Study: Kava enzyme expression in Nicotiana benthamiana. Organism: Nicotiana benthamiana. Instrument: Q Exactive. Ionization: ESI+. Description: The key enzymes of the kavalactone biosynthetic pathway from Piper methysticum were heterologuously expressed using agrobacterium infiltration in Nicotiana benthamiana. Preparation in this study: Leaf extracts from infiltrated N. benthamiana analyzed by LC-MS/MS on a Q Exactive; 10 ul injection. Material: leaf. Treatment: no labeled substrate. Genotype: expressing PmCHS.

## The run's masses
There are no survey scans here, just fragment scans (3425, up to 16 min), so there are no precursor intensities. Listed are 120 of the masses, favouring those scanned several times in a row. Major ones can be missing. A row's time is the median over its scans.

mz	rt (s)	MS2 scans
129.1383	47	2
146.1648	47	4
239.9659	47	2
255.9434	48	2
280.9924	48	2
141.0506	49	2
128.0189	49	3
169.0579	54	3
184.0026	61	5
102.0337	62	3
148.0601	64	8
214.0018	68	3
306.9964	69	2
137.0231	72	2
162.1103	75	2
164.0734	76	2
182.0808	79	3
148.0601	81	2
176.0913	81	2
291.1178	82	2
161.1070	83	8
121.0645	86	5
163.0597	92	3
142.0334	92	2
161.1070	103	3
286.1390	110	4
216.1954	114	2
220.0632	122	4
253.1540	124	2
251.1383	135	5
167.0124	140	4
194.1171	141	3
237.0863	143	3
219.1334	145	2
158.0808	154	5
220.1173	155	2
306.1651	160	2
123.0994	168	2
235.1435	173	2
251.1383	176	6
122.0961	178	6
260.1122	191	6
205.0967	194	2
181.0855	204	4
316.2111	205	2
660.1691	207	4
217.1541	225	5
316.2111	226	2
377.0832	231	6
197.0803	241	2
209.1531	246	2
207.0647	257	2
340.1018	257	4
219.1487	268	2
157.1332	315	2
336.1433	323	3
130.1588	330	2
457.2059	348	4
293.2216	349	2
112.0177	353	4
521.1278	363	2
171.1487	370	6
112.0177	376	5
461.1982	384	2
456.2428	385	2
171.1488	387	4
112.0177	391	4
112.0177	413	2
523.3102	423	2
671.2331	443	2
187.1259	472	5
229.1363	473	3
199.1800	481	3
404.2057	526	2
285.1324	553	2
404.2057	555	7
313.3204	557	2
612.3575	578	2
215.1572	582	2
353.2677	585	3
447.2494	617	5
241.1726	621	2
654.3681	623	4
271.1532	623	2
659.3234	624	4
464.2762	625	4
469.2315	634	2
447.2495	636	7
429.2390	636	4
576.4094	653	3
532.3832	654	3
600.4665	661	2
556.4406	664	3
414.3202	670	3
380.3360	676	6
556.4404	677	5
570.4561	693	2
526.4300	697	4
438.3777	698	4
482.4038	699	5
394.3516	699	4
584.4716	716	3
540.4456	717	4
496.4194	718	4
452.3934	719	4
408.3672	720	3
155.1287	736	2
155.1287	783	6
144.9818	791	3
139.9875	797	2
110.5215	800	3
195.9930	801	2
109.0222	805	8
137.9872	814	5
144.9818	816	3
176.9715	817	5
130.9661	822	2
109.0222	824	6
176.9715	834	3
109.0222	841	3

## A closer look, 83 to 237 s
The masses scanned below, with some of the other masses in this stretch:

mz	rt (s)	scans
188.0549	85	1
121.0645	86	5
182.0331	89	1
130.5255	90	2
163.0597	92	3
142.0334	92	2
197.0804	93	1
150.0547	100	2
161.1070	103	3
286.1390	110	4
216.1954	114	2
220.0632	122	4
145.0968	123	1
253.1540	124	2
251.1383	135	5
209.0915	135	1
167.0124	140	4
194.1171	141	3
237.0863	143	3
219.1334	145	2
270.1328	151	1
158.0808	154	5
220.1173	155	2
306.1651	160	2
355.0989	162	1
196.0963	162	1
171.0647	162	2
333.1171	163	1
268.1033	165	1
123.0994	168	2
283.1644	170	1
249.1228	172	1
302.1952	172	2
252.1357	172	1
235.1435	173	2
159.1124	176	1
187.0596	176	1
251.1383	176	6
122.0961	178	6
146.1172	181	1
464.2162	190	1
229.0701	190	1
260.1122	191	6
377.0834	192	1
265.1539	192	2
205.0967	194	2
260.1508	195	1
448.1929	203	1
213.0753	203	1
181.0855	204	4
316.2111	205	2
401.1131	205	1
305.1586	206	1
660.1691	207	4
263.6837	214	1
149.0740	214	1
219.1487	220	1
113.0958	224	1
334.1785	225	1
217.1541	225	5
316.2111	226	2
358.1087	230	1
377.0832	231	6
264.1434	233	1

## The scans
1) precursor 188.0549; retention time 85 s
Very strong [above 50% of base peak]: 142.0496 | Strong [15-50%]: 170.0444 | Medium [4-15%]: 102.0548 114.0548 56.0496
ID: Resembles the [M+H]+ spectrum of a known compound (CC(NC(C(=O)O)C(C)O)C(=O)O, m/z 192.0866); the precursor differs by -H4. 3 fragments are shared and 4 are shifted. That gives C7H9NO5 ([M+H]+). Reads as four fewer hydrogens (two more double bonds or rings). Treat the relationship as a lead only.
Peaks:
56.0496: C3H6N+
102.0548: C4H8NO2+ (loss of C3H2O3)
114.0548: C5H8NO2+ (loss of C2H2O3)
142.0496: C6H8NO3+ (loss of CH2O2)
170.0444: C7H8NO4+ (loss of H2O)

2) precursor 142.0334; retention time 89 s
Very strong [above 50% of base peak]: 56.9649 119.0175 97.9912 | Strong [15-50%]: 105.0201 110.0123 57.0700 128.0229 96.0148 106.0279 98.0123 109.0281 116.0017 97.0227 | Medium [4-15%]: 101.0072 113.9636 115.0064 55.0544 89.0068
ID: By mass alone: 55.0544 C4H7+. No formula scored well. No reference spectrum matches.

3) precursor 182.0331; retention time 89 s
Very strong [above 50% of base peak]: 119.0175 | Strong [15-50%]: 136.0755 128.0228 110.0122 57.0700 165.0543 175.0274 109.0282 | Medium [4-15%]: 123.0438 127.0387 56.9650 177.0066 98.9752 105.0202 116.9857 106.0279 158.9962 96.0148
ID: By mass alone: 109.0282 C6H5O2+. No formula scored well. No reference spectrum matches.

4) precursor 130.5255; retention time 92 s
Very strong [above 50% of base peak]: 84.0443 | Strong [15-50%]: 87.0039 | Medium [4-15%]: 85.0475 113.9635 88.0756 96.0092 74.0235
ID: No formula scored well. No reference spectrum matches.

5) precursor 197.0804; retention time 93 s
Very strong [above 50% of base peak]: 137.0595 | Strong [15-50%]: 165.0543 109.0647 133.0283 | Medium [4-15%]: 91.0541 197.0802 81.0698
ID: Level 3: related to the [M+H]+ ion of 2,6-Dimethoxy-4-methylphenol, COc1cc(C)cc(OC)c1O, with +CO (+27.9949 Da). 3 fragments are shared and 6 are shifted. Formula C10H12O4, [M+H]+. The link is tentative.
Peaks:
81.0698: C6H9+
91.0541: C7H7+
109.0647: C7H9O+ (loss of C3H4O3)
137.0595: C8H9O2+ (loss of C2H4O2)
165.0543: C9H9O3+ (loss of CH4O)
197.0802: precursor

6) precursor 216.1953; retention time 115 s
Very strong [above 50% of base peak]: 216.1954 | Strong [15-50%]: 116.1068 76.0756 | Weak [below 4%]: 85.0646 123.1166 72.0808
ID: Composition C12H26NO2+; not identified further.
Peaks:
72.0808: C4H10N+
76.0756: C3H10NO+
85.0646: C5H9O+
116.1068: C6H14NO+
123.1166: C9H15+
216.1954: precursor

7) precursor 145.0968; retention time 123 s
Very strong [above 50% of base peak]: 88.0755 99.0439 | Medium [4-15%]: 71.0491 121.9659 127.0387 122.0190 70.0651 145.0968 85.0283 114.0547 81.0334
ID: C6H13N2O2+; most likely C6H12N2O2 as [M+H]+. No structure assigned.
Candidates for C6H12N2O2 [M+H]+, with the chance of each:
N-methylmorpholine-4-carboxamide, CNC(=O)N1CCOCC1 (0.47)
not listed (0.53)
Peaks:
70.0651: C4H8N+ (loss of C2H5NO2)
71.0491: C4H7O+ (loss of C2H6N2O)
81.0334: C5H5O+
85.0283: C4H5O2+ (loss of C2H8N2)
88.0755: C4H10NO+ (loss of C2H3NO)
99.0439: C5H7O2+ (loss of CH6N2)
114.0547: C5H8NO2+ (loss of CH5N)
145.0968: precursor

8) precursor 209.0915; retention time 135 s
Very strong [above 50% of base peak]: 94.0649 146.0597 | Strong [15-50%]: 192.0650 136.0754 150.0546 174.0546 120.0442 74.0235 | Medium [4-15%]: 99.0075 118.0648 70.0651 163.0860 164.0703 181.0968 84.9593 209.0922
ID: [M+H]+ of Kynurenine (C10H12N2O3); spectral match. C(=O)(O)C(N)CC(=O)c1ccccc1N.
Peaks:
74.0235: C2H4NO2+
94.0649: C6H8N+ (piece *c1ccccc1N)
99.0075: C4H3O3+
118.0648: C8H8N+ (loss of C2H5NO3)
120.0442: C7H6NO+ (piece *C(=O)c1ccccc1N)
136.0754: C8H10NO+ (piece *CC(=O)c1ccccc1N)
146.0597: C9H8NO+ (loss of CH5NO2)
150.0546: C8H8NO2+ (loss of C2H5NO)
163.0860: C9H11N2O+ (loss of CH2O2)
164.0703: C9H10NO2+ (loss of CH3NO)
174.0546: C10H8NO2+ (loss of H2O + NH3)
192.0650: C10H10NO3+ (loss of NH3)
209.0922: precursor

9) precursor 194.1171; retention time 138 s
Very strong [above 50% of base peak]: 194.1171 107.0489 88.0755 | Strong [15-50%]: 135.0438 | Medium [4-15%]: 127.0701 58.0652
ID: Composition C11H16NO2+; not identified further.
Candidates for C11H15NO2 [M+H]+, with the chance of each:
3-(4-hydroxyphenyl)-N,N-dimethylpropanamide, CN(C)C(=O)CCc1ccc(O)cc1 (0.16)
2-(morpholin-4-ylmethyl)phenol, Oc1ccccc1CN1CCOCC1 (0.06)
N-[(2-hydroxyphenyl)methyl]butanamide, CCCC(=O)NCc1ccccc1O (0.04)
N-[(2-hydroxyphenyl)methyl]-2-methylpropanamide, CC(C)C(=O)NCc1ccccc1O (0.03)
not listed (0.71)
Peaks:
58.0652: C3H8N+
88.0755: C4H10NO+
107.0489: C7H7O+ (loss of C4H9NO)
135.0438: C8H7O2+ (loss of C3H9N)
194.1171: precursor

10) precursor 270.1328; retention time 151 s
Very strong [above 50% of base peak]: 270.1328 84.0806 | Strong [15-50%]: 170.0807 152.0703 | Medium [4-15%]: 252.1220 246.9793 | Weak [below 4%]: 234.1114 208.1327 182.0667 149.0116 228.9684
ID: Composition C13H20NO5+; not identified further.
Peaks:
84.0806: C5H10N+
152.0703: C8H10NO2+
170.0807: C8H12NO3+
208.1327: C12H18NO2+ (loss of CH2O3)
234.1114: C13H16NO3+ (loss of 2 H2O)
252.1220: C13H18NO4+ (loss of H2O)
270.1328: precursor

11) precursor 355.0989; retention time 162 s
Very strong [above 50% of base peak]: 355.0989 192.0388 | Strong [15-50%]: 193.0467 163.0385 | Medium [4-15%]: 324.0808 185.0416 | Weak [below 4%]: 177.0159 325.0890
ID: Tentatively Leonuriside A, COc1cc(O)cc(OC)c1OC1OC(CO)C(O)C(O)C1O or a related isomer (C14H20O9, [M+Na]+). Class: Organooxygen compounds.
Candidates for C14H20O9 [M+Na]+, with the chance of each:
Leonuriside A, COc1cc(O)cc(OC)c1OC1OC(CO)C(O)C(O)C1O (0.32)
Koaburaside, COc1cc(OC2OC(CO)C(O)C(O)C2O)cc(OC)c1O (0.16)
not listed (0.52)
Peaks:
163.0385: C9H7O3+
177.0159: C7H6NaO4+
185.0416: C6H10NaO5+
192.0388: C8H9NaO4+•
193.0467: C8H10NaO4+
324.0808: C13H17NaO8+•
325.0890: C13H18NaO8+ (loss of CH2O)
355.0989: precursor

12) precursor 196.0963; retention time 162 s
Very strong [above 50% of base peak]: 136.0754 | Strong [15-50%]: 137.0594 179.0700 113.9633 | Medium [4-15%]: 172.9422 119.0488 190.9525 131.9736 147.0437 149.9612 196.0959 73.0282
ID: [M+H]+ of C10H13NO3; best candidate, uncertain: Tyrosine methyl ester, COC(=O)C(N)Cc1ccc(O)cc1. Class: Carboxylic acids and derivatives.
Candidates for C10H13NO3 [M+H]+, with the chance of each:
Tyrosine methyl ester, COC(=O)C(N)Cc1ccc(O)cc1 (0.55)
methyl 2-amino-3-(2-hydroxyphenyl)propanoate, COC(=O)C(N)Cc1ccccc1O (0.03)
not listed (0.42)
Peaks:
73.0282: C3H5O2+
119.0488: C8H7O+ (loss of C2H7NO2)
136.0754: C8H10NO+ (loss of C2H4O2)
137.0594: C8H9O2+ (loss of C2H5NO)
147.0437: C9H7O2+
179.0700: C10H11O3+ (loss of NH3)
196.0959: precursor

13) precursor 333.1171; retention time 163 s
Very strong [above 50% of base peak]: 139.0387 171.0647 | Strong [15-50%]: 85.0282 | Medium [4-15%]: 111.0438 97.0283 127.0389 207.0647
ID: Appears at about the same time as scan 11, and together they fit one molecule, C14H20O9, as [M+Na]+ there and [M+H]+ here. That would make the ion C14H21O9+.
Candidates for C14H20O9 [M+H]+, with the chance of each:
Koaburaside, COc1cc(OC2OC(CO)C(O)C(O)C2O)cc(OC)c1O (0.07)
Leonuriside A, COc1cc(O)cc(OC)c1OC1OC(CO)C(O)C(O)C1O (0.03)
not listed (0.90)
Peaks:
85.0282: C4H5O2+
97.0283: C5H5O2+
111.0438: C6H7O2+
127.0389: C6H7O3+
139.0387: C7H7O3+
171.0647: C8H11O4+
207.0647: C11H11O4+

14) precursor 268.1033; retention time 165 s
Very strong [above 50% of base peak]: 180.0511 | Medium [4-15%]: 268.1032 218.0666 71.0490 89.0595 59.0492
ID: C10H14N5O4+; most likely C10H13N5O4 as [M+H]+. No structure assigned.
Peaks:
59.0492: C3H7O+
71.0490: C4H7O+
89.0595: C4H9O2+
180.0511: C6H6N5O2+ (loss of C4H8O2)
218.0666: C9H8N5O2+
268.1032: precursor

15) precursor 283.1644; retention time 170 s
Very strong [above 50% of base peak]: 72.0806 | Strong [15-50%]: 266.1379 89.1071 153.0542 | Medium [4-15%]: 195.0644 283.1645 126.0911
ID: C14H23N2O4+; most likely C14H22N2O4 as [M+H]+. No structure assigned. Class: Phenols.
Peaks:
72.0806: C4H10N+
89.1071: C4H13N2+
126.0911: C7H12NO+
153.0542: C8H9O3+
195.0644: C10H11O4+ (loss of C4H12N2)
266.1379: C14H20NO4+ (loss of NH3)
283.1645: precursor

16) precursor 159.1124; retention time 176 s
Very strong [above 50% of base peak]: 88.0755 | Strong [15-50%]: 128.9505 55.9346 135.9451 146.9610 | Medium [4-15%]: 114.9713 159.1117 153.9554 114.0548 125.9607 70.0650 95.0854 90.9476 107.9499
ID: Likely N-ethylmorpholine-4-carboxamide, CCNC(=O)N1CCOCC1 (C7H14N2O2, [M+H]+).

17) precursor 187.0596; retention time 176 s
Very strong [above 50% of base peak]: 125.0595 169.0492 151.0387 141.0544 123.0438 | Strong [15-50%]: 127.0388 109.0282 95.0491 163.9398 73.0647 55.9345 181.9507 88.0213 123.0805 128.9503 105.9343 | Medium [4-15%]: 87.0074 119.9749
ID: C8H11O5+; most likely C8H10O5 as [M+H]+. No structure assigned.
Peaks:
73.0647: C4H9O+
87.0074: C3H3O3+
95.0491: C6H7O+ (loss of C2H4O4)
109.0282: C6H5O2+ (loss of C2H6O3)
123.0438: C7H7O2+ (loss of CH2O2 + H2O)
125.0595: C7H9O2+ (loss of CH2O3)
127.0388: C6H7O3+ (loss of C2H4O2)
141.0544: C7H9O3+ (loss of CH2O2)
151.0387: C8H7O3+ (loss of 2 H2O)
169.0492: C8H9O4+ (loss of H2O)

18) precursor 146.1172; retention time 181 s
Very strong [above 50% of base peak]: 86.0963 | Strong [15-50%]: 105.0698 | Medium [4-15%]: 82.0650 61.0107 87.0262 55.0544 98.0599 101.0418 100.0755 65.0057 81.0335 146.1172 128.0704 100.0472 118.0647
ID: Composition C7H16NO2+; not identified further. Class: Carboxylic acids and derivatives.
Peaks:
55.0544: C4H7+ (loss of C3H9NO2)
82.0650: C5H8N+
86.0963: C5H12N+ (loss of C2H4O2)
98.0599: C5H8NO+
100.0755: C5H10NO+ (loss of C2H6O)
146.1172: precursor

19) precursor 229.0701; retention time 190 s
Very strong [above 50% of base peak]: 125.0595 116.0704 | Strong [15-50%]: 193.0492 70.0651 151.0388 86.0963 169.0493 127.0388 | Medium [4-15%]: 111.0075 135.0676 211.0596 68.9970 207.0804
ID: Mass differences fit 2 H2O to 193.0492, C2H4O2 to 169.0493. By mass alone: 169.0493 C8H9O4+, 127.0388 C6H7O3+, 125.0595 C7H9O2+, 111.0075 C5H3O3+, 70.0651 C4H8N+. Often a marker: 70.0651 (proline immonium); isomers are possible. No formula scored well. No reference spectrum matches.

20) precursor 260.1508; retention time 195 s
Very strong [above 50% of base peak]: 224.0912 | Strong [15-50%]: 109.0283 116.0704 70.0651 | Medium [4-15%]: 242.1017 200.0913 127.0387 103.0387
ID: By mass alone: 127.0387 C6H7O3+, 116.0704 C5H10NO2+, 70.0651 C4H8N+. Often a marker: 70.0651 (proline immonium); isomers are possible. No formula scored well. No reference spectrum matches.

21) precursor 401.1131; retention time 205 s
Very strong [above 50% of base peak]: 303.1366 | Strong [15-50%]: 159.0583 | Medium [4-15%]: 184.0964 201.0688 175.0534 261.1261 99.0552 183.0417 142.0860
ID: [M+H]+ of C13H25N2O8PS; best candidate, uncertain: S-acetylphosphopantotheine, CC(=O)SCCNC(=O)CCNC(=O)C(O)C(C)(C)COP(=O)(O)O. Class: Carboxylic acids and derivatives.
Candidates for C13H25N2O8PS [M+H]+, with the chance of each:
S-acetylphosphopantotheine, CC(=O)SCCNC(=O)CCNC(=O)C(O)C(C)(C)COP(=O)(O)O (0.70)
not listed (0.30)
Peaks:
99.0552: C4H7N2O+
142.0860: C7H12NO2+
159.0583: C6H11N2OS+
175.0534: C6H11N2O2S+
183.0417: C5H12O5P+
184.0964: C9H14NO3+
201.0688: C8H13N2O2S+
261.1261: C11H21N2O3S+
303.1366: C13H23N2O4S+ (loss of H3PO4)

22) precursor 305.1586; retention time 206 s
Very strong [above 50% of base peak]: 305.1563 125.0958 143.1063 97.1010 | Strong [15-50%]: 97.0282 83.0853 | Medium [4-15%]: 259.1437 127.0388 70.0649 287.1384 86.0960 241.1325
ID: Mass differences fit C6H10O5 to 143.1063, C6H12O6 to 125.0958. Formula candidates: C14H25O7+, score 0.62. The first would be C14H24O7 as [M+H]+. Assuming C14H25O7+: peaks explained: 143.1063 C8H15O2+, 127.0388 C6H7O3+, 125.0958 C8H13O+, 97.1010 C7H13+, 97.0282 C5H5O2+, 83.0853 C6H11+. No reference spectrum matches.

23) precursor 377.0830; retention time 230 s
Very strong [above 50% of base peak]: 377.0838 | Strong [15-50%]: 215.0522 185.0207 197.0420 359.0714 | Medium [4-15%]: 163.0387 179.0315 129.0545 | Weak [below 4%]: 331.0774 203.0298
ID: Neutral formula C16H18O9 ([M+Na]+); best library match Chlorogenic Acid, SMILES O=C(C=Cc1ccc(O)c(O)c1)OC1CC(O)(C(=O)O)CC(O)C1O. (Organooxygen compounds).
Peaks:
163.0387: C9H7O3+ caffeoyl acylium
179.0315: C7H8NaO4+
185.0207: C9H6NaO3+
197.0420: C7H10NaO5+
215.0522: C7H12NaO6+
377.0838: precursor

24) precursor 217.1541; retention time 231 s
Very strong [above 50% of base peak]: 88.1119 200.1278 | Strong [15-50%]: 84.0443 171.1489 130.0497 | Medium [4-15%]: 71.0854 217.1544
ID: C10H21N2O3+; most likely C10H20N2O3 as [M+H]+. No structure assigned.
Candidates for C10H20N2O3 [M+H]+, with the chance of each:
2-amino-5-oxo-5-(pentylamino)pentanoic acid, CCCCCNC(=O)CCC(N)C(=O)O (0.17)
CC(C)CCNC(=O)CCC(N)C(=O)O (in silico) (0.08)
2-amino-5-(2-methylbutylamino)-5-oxopentanoic acid, CCC(C)CNC(=O)CCC(N)C(=O)O (in silico) (0.05)
not listed (0.70)
Peaks:
71.0854: C5H11+
84.0443: C4H6NO+
88.1119: C5H14N+
130.0497: C5H8NO3+ (loss of C5H13N)
171.1489: C9H19N2O+ (loss of CH2O2)
200.1278: C10H18NO3+ (loss of NH3)
217.1544: precursor

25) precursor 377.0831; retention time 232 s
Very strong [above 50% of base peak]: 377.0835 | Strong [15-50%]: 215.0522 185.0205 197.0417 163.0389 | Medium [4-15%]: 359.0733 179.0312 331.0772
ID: Putatively Chlorogenic Acid (C16H18O9, [M+Na]+): O=C(C=Cc1ccc(O)c(O)c1)OC1CC(O)(C(=O)O)CC(O)C1O. (Organooxygen compounds).
Peaks:
163.0389: C9H7O3+ caffeoyl acylium
179.0312: C7H8NaO4+
185.0205: C9H6NaO3+
197.0417: C7H10NaO5+
215.0522: C7H12NaO6+
359.0733: C16H16NaO8+ (loss of H2O)
377.0835: precursor

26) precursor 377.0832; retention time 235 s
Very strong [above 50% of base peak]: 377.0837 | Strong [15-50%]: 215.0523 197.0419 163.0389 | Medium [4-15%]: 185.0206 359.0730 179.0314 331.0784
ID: Neutral formula C16H18O9 ([M+Na]+); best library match Chlorogenic Acid, SMILES O=C(C=Cc1ccc(O)c(O)c1)OC1CC(O)(C(=O)O)CC(O)C1O. (Organooxygen compounds).
Peaks:
163.0389: C9H7O3+ caffeoyl acylium
179.0314: C7H8NaO4+
185.0206: C9H6NaO3+
197.0419: C7H10NaO5+
215.0523: C7H12NaO6+
359.0730: C16H16NaO8+ (loss of H2O)
377.0837: precursor

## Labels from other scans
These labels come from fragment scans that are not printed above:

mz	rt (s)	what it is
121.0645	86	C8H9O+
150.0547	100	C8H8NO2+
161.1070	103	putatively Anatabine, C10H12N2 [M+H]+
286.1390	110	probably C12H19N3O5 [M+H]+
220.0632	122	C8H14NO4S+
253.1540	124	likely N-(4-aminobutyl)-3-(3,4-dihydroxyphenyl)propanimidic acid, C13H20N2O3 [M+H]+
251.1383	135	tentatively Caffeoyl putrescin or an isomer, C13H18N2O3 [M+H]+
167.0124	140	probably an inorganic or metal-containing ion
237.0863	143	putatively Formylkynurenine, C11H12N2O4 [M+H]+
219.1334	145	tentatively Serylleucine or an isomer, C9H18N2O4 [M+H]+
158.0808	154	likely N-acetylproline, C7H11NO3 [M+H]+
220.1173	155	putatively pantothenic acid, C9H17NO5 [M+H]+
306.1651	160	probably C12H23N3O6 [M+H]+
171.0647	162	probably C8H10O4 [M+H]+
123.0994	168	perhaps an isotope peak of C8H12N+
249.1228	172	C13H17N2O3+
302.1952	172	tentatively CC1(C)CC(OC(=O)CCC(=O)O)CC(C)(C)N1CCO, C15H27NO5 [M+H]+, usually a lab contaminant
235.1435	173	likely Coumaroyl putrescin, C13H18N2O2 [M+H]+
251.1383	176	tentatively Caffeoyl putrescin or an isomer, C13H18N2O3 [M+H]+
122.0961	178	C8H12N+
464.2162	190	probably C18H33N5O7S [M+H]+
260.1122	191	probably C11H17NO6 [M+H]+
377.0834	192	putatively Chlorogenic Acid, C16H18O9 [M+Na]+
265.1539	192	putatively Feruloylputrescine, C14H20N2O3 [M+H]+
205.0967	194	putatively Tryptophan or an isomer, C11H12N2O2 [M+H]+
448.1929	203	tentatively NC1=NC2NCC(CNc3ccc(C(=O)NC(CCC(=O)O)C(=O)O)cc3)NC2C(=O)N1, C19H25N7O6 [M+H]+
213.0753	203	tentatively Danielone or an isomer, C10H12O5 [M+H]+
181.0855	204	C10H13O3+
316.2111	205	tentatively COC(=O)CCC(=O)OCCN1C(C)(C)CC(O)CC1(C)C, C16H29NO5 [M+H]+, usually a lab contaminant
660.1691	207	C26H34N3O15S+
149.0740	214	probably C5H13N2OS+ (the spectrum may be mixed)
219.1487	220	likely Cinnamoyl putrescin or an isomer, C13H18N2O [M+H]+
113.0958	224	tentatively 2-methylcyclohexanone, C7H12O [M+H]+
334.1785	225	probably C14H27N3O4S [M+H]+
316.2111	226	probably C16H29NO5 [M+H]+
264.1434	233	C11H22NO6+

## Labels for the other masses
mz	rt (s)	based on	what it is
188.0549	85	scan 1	probably C7H9NO5 [M+H]+
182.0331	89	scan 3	unassigned
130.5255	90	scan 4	unassigned
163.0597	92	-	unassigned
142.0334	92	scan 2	unassigned
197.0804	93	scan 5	probably C10H12O4 [M+H]+
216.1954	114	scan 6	C12H26NO2+
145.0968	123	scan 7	probably C6H12N2O2 [M+H]+
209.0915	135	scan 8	putatively Kynurenine, C10H12N2O3 [M+H]+
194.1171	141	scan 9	C11H16NO2+
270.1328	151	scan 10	C13H20NO5+
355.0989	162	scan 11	tentatively Leonuriside A or an isomer, C14H20O9 [M+Na]+
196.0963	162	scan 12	tentatively Tyrosine methyl ester, C10H13NO3 [M+H]+
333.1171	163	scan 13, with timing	probably [M+H]+ of the molecule that gives 355.0989 (tentatively Leonuriside A or an isomer)
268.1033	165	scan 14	probably C10H13N5O4 [M+H]+
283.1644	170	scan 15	probably C14H22N2O4 [M+H]+
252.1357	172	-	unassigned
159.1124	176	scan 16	likely N-ethylmorpholine-4-carboxamide, C7H14N2O2 [M+H]+
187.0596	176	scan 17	probably C8H10O5 [M+H]+
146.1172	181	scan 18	C7H16NO2+
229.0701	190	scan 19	unassigned
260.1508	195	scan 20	unassigned
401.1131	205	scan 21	tentatively S-acetylphosphopantotheine, C13H25N2O8PS [M+H]+
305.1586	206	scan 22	unassigned
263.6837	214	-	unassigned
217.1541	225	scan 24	probably C10H20N2O3 [M+H]+
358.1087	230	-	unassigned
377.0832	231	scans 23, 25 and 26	putatively Chlorogenic Acid, C16H18O9 [M+Na]+

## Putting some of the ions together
- At 162 s, 2 masses probably come from one molecule, tentatively Leonuriside A or an isomer (C14H20O9): 355.0989 [M+Na]+ and 333.1171 [M+H]+.